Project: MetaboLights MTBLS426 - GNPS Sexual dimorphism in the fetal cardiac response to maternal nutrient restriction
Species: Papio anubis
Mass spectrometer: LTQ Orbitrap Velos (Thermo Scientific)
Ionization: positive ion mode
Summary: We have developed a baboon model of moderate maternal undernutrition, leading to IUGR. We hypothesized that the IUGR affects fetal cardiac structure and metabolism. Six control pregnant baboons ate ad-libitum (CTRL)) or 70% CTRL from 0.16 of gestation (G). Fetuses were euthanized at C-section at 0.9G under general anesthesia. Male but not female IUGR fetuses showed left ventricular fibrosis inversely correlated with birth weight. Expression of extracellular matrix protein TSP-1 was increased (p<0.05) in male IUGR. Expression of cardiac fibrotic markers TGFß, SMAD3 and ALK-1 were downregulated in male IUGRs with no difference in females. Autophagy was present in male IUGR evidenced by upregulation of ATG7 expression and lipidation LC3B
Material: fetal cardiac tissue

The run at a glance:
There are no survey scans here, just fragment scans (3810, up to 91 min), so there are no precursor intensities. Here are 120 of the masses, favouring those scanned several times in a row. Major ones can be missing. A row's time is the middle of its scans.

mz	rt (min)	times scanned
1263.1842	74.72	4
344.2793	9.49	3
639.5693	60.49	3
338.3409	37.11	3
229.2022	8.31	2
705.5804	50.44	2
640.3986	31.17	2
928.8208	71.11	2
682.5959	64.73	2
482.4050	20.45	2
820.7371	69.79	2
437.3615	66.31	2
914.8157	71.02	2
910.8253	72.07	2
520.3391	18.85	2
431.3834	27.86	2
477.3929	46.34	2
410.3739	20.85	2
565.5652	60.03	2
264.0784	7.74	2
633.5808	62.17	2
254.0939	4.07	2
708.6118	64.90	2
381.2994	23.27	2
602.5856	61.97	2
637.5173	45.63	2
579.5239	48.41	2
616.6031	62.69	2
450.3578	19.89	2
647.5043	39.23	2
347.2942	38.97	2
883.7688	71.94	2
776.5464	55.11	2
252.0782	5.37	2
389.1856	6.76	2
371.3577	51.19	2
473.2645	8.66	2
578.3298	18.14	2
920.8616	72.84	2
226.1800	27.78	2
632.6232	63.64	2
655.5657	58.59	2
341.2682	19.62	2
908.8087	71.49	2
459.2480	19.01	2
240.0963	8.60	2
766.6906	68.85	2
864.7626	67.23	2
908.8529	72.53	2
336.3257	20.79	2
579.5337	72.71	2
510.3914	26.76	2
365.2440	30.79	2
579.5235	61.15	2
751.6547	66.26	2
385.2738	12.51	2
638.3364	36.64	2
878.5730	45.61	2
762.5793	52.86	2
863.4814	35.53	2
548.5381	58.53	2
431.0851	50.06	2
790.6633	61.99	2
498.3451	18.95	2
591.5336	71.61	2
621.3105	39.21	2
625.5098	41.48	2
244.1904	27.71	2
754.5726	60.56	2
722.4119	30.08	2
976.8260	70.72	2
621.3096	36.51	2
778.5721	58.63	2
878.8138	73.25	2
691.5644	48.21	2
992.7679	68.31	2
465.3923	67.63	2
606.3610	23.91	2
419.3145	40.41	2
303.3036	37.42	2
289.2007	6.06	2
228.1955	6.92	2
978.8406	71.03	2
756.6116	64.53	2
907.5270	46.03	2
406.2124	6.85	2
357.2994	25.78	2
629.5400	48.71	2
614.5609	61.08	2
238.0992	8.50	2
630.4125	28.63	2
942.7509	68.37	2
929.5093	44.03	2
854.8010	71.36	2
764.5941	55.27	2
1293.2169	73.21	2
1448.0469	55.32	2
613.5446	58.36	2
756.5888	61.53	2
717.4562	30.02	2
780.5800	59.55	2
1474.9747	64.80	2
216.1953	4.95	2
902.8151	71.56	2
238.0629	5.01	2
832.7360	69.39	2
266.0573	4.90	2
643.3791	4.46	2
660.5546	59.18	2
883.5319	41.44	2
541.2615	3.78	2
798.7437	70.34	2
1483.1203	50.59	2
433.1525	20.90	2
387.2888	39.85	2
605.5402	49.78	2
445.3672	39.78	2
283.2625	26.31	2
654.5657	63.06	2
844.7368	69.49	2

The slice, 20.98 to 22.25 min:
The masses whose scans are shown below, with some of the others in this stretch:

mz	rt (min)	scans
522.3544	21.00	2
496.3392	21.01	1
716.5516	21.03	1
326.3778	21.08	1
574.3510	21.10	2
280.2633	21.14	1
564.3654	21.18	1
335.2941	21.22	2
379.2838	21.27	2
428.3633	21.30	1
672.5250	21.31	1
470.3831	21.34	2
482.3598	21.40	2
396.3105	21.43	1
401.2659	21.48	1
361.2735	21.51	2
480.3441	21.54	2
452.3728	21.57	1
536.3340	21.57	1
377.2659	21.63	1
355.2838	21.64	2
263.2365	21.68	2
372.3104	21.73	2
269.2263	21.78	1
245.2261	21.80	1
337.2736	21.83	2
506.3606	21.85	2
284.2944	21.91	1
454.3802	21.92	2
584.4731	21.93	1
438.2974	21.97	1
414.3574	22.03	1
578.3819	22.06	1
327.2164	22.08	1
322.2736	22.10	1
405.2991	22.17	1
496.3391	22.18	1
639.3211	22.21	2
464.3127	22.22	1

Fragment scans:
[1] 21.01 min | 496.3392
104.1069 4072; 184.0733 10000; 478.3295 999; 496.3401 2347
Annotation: Lipid: LPC 16:0 (C24H50NO7P, [M+H]+).
Peak formulas, by exact mass:
104.1069: C5H14NO+
184.0733: C5H15NO4P+
478.3295: C24H49NO6P+ (loss of H2O)
496.3401: C24H51NO7P+ precursor

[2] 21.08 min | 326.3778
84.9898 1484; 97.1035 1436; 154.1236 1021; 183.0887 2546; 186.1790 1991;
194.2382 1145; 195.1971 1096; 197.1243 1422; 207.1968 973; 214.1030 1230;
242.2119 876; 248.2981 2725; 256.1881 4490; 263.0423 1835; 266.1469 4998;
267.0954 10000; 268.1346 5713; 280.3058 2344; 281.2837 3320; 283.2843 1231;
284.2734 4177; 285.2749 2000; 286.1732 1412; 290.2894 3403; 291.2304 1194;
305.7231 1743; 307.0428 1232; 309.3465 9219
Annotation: Ion formula probably C22H48N+. Some main peaks are unassigned, so the spectrum may be mixed.

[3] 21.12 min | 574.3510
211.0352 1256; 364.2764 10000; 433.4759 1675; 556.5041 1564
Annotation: Ion formula probably C29H53NO8P+. This scan alone may not settle the call.

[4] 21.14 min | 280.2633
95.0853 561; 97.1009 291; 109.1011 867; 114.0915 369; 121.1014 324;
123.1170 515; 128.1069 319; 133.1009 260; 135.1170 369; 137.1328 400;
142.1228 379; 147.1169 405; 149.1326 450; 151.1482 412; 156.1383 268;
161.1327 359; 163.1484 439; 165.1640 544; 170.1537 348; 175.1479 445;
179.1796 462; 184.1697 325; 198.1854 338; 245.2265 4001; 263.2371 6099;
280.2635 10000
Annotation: Composition C18H34NO+; not identified further. Likely class: Fatty Acyls.
Peak formulas, by exact mass:
95.0853: C7H11+
97.1009: C7H13+
109.1011: C8H13+
114.0915: C6H12NO+
121.1014: C9H13+
123.1170: C9H15+
128.1069: C7H14NO+
133.1009: C10H13+
135.1170: C10H15+
137.1328: C10H17+
142.1228: C8H16NO+
147.1169: C11H15+
149.1326: C11H17+
151.1482: C11H19+
156.1383: C9H18NO+
163.1484: C12H19+
165.1640: C12H21+
170.1537: C10H20NO+
179.1796: C13H23+
184.1697: C11H22NO+ (loss of C7H12)
198.1854: C12H24NO+ (loss of C6H10)
245.2265: C18H29+ (loss of H2O + NH3)
263.2371: C18H31O+ (loss of NH3)
280.2635: C18H34NO+ precursor

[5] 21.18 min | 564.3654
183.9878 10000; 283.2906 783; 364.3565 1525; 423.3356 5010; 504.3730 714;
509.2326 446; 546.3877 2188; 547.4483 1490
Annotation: Ion formula probably C28H55NO8P+. This scan alone may not settle the call.

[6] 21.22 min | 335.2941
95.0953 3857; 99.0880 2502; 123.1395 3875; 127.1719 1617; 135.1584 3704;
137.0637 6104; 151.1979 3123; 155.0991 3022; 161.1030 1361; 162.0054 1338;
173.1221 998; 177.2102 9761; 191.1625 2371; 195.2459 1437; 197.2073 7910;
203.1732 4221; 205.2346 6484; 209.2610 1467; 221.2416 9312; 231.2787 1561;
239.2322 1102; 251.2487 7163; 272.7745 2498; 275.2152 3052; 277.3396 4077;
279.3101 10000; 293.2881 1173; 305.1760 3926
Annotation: Composition C22H39O2+; not identified further. This scan alone may not settle the call. Some main peaks are unassigned, so the spectrum may be mixed.

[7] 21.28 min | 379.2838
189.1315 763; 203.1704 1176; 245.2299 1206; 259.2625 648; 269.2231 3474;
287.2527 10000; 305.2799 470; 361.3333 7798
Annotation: Composition C23H39O4+; not identified further. This scan alone may not settle the call. Some main peaks are unassigned, so the spectrum may be mixed.

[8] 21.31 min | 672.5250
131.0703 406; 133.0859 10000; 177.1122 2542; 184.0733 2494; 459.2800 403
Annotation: [M+NH4]+ of C34H70O11; a weak lead is CCCCCCCCCCCCCCOCCOCCOCCOCCOCCOCCOCCOCCOCCOCCO or something close to it. Likely class: Organooxygen compounds.
Peak formulas, by exact mass:
131.0703: C6H11O3+
133.0859: C6H13O3+
177.1122: C8H17O4+
459.2800: C20H43O11+

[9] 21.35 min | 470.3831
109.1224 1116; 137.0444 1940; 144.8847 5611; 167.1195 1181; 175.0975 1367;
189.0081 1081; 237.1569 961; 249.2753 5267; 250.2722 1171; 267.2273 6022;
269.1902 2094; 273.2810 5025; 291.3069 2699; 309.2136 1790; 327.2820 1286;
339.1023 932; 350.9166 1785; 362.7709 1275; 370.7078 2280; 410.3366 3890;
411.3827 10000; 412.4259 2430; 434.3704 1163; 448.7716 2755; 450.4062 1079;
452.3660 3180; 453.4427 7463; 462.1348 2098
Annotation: Ion formula probably C27H52NO5+.

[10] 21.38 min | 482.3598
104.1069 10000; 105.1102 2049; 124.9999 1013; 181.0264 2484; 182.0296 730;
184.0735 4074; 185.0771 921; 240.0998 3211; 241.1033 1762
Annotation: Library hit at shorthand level: LPC O-16:0 | C24H52NO6P | [M+H]+. Belongs to ether lysophosphatidylcholine.
Peak formulas, by exact mass:
104.1069: C5H14NO+
124.9999: C2H6O4P+
181.0264: C5H10O5P+
184.0735: C5H15NO4P+
240.0998: C8H19NO5P+

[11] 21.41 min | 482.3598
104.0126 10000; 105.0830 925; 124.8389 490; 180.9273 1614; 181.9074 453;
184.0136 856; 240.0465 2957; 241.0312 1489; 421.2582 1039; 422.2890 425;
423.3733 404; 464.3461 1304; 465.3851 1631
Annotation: Composition C24H53NO6P+; not identified further. This scan alone may not settle the call.

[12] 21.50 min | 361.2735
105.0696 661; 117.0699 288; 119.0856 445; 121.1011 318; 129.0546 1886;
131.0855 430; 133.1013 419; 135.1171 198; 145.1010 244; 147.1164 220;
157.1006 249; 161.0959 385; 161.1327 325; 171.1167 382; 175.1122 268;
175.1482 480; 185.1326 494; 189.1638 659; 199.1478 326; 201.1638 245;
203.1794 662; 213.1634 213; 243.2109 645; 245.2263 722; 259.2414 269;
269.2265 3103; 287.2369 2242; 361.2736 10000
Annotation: Composition C23H37O3+; not identified further.
Peak formulas, by exact mass:
105.0696: C8H9+
117.0699: C9H9+
119.0856: C9H11+
121.1011: C9H13+
129.0546: C6H9O3+
131.0855: C10H11+
133.1013: C10H13+
135.1171: C10H15+
145.1010: C11H13+
147.1164: C11H15+
157.1006: C12H13+
161.0959: C11H13O+
161.1327: C12H17+
171.1167: C13H15+
175.1122: C12H15O+
175.1482: C13H19+
185.1326: C14H17+
189.1638: C14H21+
199.1478: C15H19+
201.1638: C15H21+
203.1794: C15H23+
213.1634: C16H21+
243.2109: C18H27+
245.2263: C18H29+
259.2414: C19H31+
269.2265: C20H29+ (loss of C3H8O3)
287.2369: C20H31O+ (loss of C3H6O2)
361.2736: C23H37O3+ precursor

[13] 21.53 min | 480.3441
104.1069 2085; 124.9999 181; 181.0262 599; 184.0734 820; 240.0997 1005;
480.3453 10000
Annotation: [M+H]+ of LPC O-16:1, C24H50NO6P; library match, given at the level the spectrum supports.
Peak formulas, by exact mass:
104.1069: C5H14NO+
124.9999: C2H6O4P+
181.0262: C5H10O5P+
184.0734: C5H15NO4P+
240.0997: C8H19NO5P+
480.3453: C24H51NO6P+ precursor

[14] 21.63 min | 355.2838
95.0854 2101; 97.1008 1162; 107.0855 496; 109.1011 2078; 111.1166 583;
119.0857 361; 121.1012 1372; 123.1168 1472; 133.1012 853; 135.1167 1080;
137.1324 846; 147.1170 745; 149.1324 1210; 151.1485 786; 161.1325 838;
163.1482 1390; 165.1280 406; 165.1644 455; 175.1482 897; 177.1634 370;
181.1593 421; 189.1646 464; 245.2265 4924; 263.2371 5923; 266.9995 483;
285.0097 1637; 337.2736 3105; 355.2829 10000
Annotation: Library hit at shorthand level: MG 18:2 | C21H38O4 | [M+H]+. (monoacylglycerol).
Peak formulas, by exact mass:
95.0854: C7H11+
97.1008: C7H13+
107.0855: C8H11+
109.1011: C8H13+
111.1166: C8H15+
119.0857: C9H11+
121.1012: C9H13+
123.1168: C9H15+
133.1012: C10H13+
135.1167: C10H15+
137.1324: C10H17+
147.1170: C11H15+
149.1324: C11H17+
151.1485: C11H19+
161.1325: C12H17+
163.1482: C12H19+
165.1644: C12H21+
175.1482: C13H19+
177.1634: C13H21+
181.1593: C12H21O+
189.1646: C14H21+
245.2265: C18H29+
263.2371: C18H31O+ (loss of C3H8O3)
337.2736: C21H37O3+ (loss of H2O)
355.2829: C21H39O4+ precursor

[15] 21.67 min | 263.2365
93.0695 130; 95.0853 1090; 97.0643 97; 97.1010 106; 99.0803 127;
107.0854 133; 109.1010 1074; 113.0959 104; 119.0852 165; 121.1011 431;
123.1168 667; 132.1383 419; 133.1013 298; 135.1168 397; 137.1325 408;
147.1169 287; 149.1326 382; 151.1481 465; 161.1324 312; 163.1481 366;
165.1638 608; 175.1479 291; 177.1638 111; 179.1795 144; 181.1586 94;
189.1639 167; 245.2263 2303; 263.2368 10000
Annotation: Composition C18H31O+; not identified further. Likely class: Fatty Acyls. May be an in-source fragment.
Peak formulas, by exact mass:
93.0695: C7H9+
95.0853: C7H11+
97.0643: C6H9O+
97.1010: C7H13+
99.0803: C6H11O+
107.0854: C8H11+
109.1010: C8H13+
113.0959: C7H13O+
119.0852: C9H11+
121.1011: C9H13+
123.1168: C9H15+
133.1013: C10H13+
135.1168: C10H15+
137.1325: C10H17+
147.1169: C11H15+
149.1326: C11H17+
151.1481: C11H19+
161.1324: C12H17+
163.1481: C12H19+
165.1638: C12H21+ (loss of C6H10O)
175.1479: C13H19+ (loss of C5H12O)
177.1638: C13H21+ (loss of C5H10O)
179.1795: C13H23+ (loss of C5H8O)
181.1586: C12H21O+ (loss of C6H10)
189.1639: C14H21+ (loss of C4H10O)
245.2263: C18H29+ (loss of H2O)
263.2368: C18H31O+ precursor

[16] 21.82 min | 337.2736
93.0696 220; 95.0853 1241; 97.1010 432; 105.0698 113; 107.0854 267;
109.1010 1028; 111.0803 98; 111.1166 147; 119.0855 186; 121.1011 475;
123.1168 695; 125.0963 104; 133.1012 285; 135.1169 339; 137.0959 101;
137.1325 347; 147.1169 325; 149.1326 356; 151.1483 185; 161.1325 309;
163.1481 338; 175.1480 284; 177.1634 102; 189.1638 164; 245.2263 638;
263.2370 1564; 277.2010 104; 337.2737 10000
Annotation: Likely the lipid MG 18:2 (C21H38O4, [M+H-H2O]+).
Peak formulas, by exact mass:
93.0696: C7H9+
95.0853: C7H11+
97.1010: C7H13+
105.0698: C8H9+
107.0854: C8H11+
109.1010: C8H13+
111.0803: C7H11O+
111.1166: C8H15+
119.0855: C9H11+
121.1011: C9H13+
123.1168: C9H15+
125.0963: C8H13O+
133.1012: C10H13+
135.1169: C10H15+
137.0959: C9H13O+
137.1325: C10H17+
147.1169: C11H15+
149.1326: C11H17+
151.1483: C11H19+
161.1325: C12H17+
163.1481: C12H19+
175.1480: C13H19+
177.1634: C13H21+
189.1638: C14H21+
245.2263: C18H29+ (loss of C3H8O3)
263.2370: C18H31O+ (loss of C3H6O2)
337.2737: C21H37O3+ precursor

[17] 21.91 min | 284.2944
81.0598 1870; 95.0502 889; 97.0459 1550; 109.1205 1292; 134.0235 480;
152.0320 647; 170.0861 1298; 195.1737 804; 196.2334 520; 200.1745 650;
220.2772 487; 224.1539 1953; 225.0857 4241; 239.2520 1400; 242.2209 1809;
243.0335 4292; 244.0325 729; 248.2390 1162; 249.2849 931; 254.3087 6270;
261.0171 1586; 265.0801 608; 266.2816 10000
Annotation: Ion formula probably C18H38NO+. May be an in-source fragment. Some main peaks are unassigned, so the spectrum may be mixed.

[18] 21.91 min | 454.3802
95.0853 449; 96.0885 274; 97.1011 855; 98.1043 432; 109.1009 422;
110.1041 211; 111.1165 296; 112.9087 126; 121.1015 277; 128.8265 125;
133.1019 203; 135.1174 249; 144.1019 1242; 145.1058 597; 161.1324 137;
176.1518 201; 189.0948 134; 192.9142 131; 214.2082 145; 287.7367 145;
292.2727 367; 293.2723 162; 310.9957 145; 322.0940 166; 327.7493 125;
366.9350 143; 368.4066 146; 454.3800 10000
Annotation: By mass alone: 161.1324 C12H17+, 144.1019 C7H14NO2+, 135.1174 C10H15+, 133.1019 C10H13+, 121.1015 C9H13+, 111.1165 C8H15+, 109.1009 C8H13+, 97.1011 C7H13+, 95.0853 C7H11+.

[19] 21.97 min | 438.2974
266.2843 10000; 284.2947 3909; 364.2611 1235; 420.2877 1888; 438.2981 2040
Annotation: [M+H]+ of LPE O-16:1, C21H44NO6P; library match, given at the level the spectrum supports. (ether lysophosphatidylethanolamine).
Peak formulas, by exact mass:
266.2843: C18H36N+
284.2947: C18H38NO+
364.2611: C18H39NO4P+ (loss of C3H6O2)
420.2877: C21H43NO5P+ (loss of H2O)
438.2981: C21H45NO6P+ precursor

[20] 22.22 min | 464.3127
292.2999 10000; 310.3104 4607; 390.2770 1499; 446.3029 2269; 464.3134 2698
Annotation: Lipid LPE O-18:2 (C23H46NO6P, [M+H]+); chains and positions are not fixed.
Peak formulas, by exact mass:
292.2999: C20H38N+
310.3104: C20H40NO+
390.2770: C20H41NO4P+ (loss of C3H6O2)
446.3029: C23H45NO5P+ (loss of H2O)
464.3134: C23H47NO6P+ precursor

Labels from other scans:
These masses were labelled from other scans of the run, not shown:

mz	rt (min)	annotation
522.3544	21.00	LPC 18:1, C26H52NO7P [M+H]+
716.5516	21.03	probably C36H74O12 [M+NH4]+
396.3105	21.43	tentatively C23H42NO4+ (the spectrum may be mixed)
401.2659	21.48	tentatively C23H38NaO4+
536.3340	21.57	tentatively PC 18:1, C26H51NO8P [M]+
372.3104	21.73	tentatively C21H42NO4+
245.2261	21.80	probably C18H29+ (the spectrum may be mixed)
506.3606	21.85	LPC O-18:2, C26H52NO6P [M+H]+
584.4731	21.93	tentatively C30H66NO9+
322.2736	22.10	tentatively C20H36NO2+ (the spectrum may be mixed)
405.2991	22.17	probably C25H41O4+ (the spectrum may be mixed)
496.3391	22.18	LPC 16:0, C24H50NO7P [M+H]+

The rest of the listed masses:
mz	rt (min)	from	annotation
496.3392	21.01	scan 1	LPC 16:0, C24H50NO7P [M+H]+
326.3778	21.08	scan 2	tentatively C22H48N+ (the spectrum may be mixed)
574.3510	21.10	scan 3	tentatively C29H53NO8P+
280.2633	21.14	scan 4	C18H34NO+
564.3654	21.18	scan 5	tentatively C28H55NO8P+
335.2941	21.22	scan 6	probably C22H39O2+ (the spectrum may be mixed)
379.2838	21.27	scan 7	probably C23H39O4+ (the spectrum may be mixed)
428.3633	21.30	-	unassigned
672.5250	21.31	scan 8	tentatively CCCCCCCCCCCCCCOCCOCCOCCOCCOCCOCCOCCOCCOCCOCCO or an isomer, C34H70O11 [M+NH4]+, usually a lab contaminant
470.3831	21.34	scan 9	tentatively C27H52NO5+
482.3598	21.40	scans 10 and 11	putatively LPC O-16:0, C24H52NO6P [M+H]+
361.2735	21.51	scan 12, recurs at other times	C23H37O3+ (perhaps background, or a peak's tail)
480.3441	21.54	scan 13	putatively LPC O-16:1, C24H50NO6P [M+H]+
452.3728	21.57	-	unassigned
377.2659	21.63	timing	probably [M+Na]+ of the molecule that gives 355.2838 (putatively MG 18:2)
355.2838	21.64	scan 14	putatively MG 18:2, C21H38O4 [M+H]+
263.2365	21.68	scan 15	C18H31O+
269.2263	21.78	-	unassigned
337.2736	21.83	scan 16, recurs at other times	likely MG 18:2, C21H38O4 [M+H-H2O]+ (perhaps background, or a peak's tail)
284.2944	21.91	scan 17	tentatively C18H38NO+ (the spectrum may be mixed)
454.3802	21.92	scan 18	unassigned
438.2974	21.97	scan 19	putatively LPE O-16:1, C21H44NO6P [M+H]+
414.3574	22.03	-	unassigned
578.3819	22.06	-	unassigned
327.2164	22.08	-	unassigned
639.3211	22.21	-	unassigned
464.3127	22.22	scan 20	LPE O-18:2, C23H46NO6P [M+H]+

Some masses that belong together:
- At 21.64 min, 2 masses probably come from one molecule, putatively MG 18:2 (C21H38O4): 355.2838 [M+H]+ and 377.2659 [M+Na]+.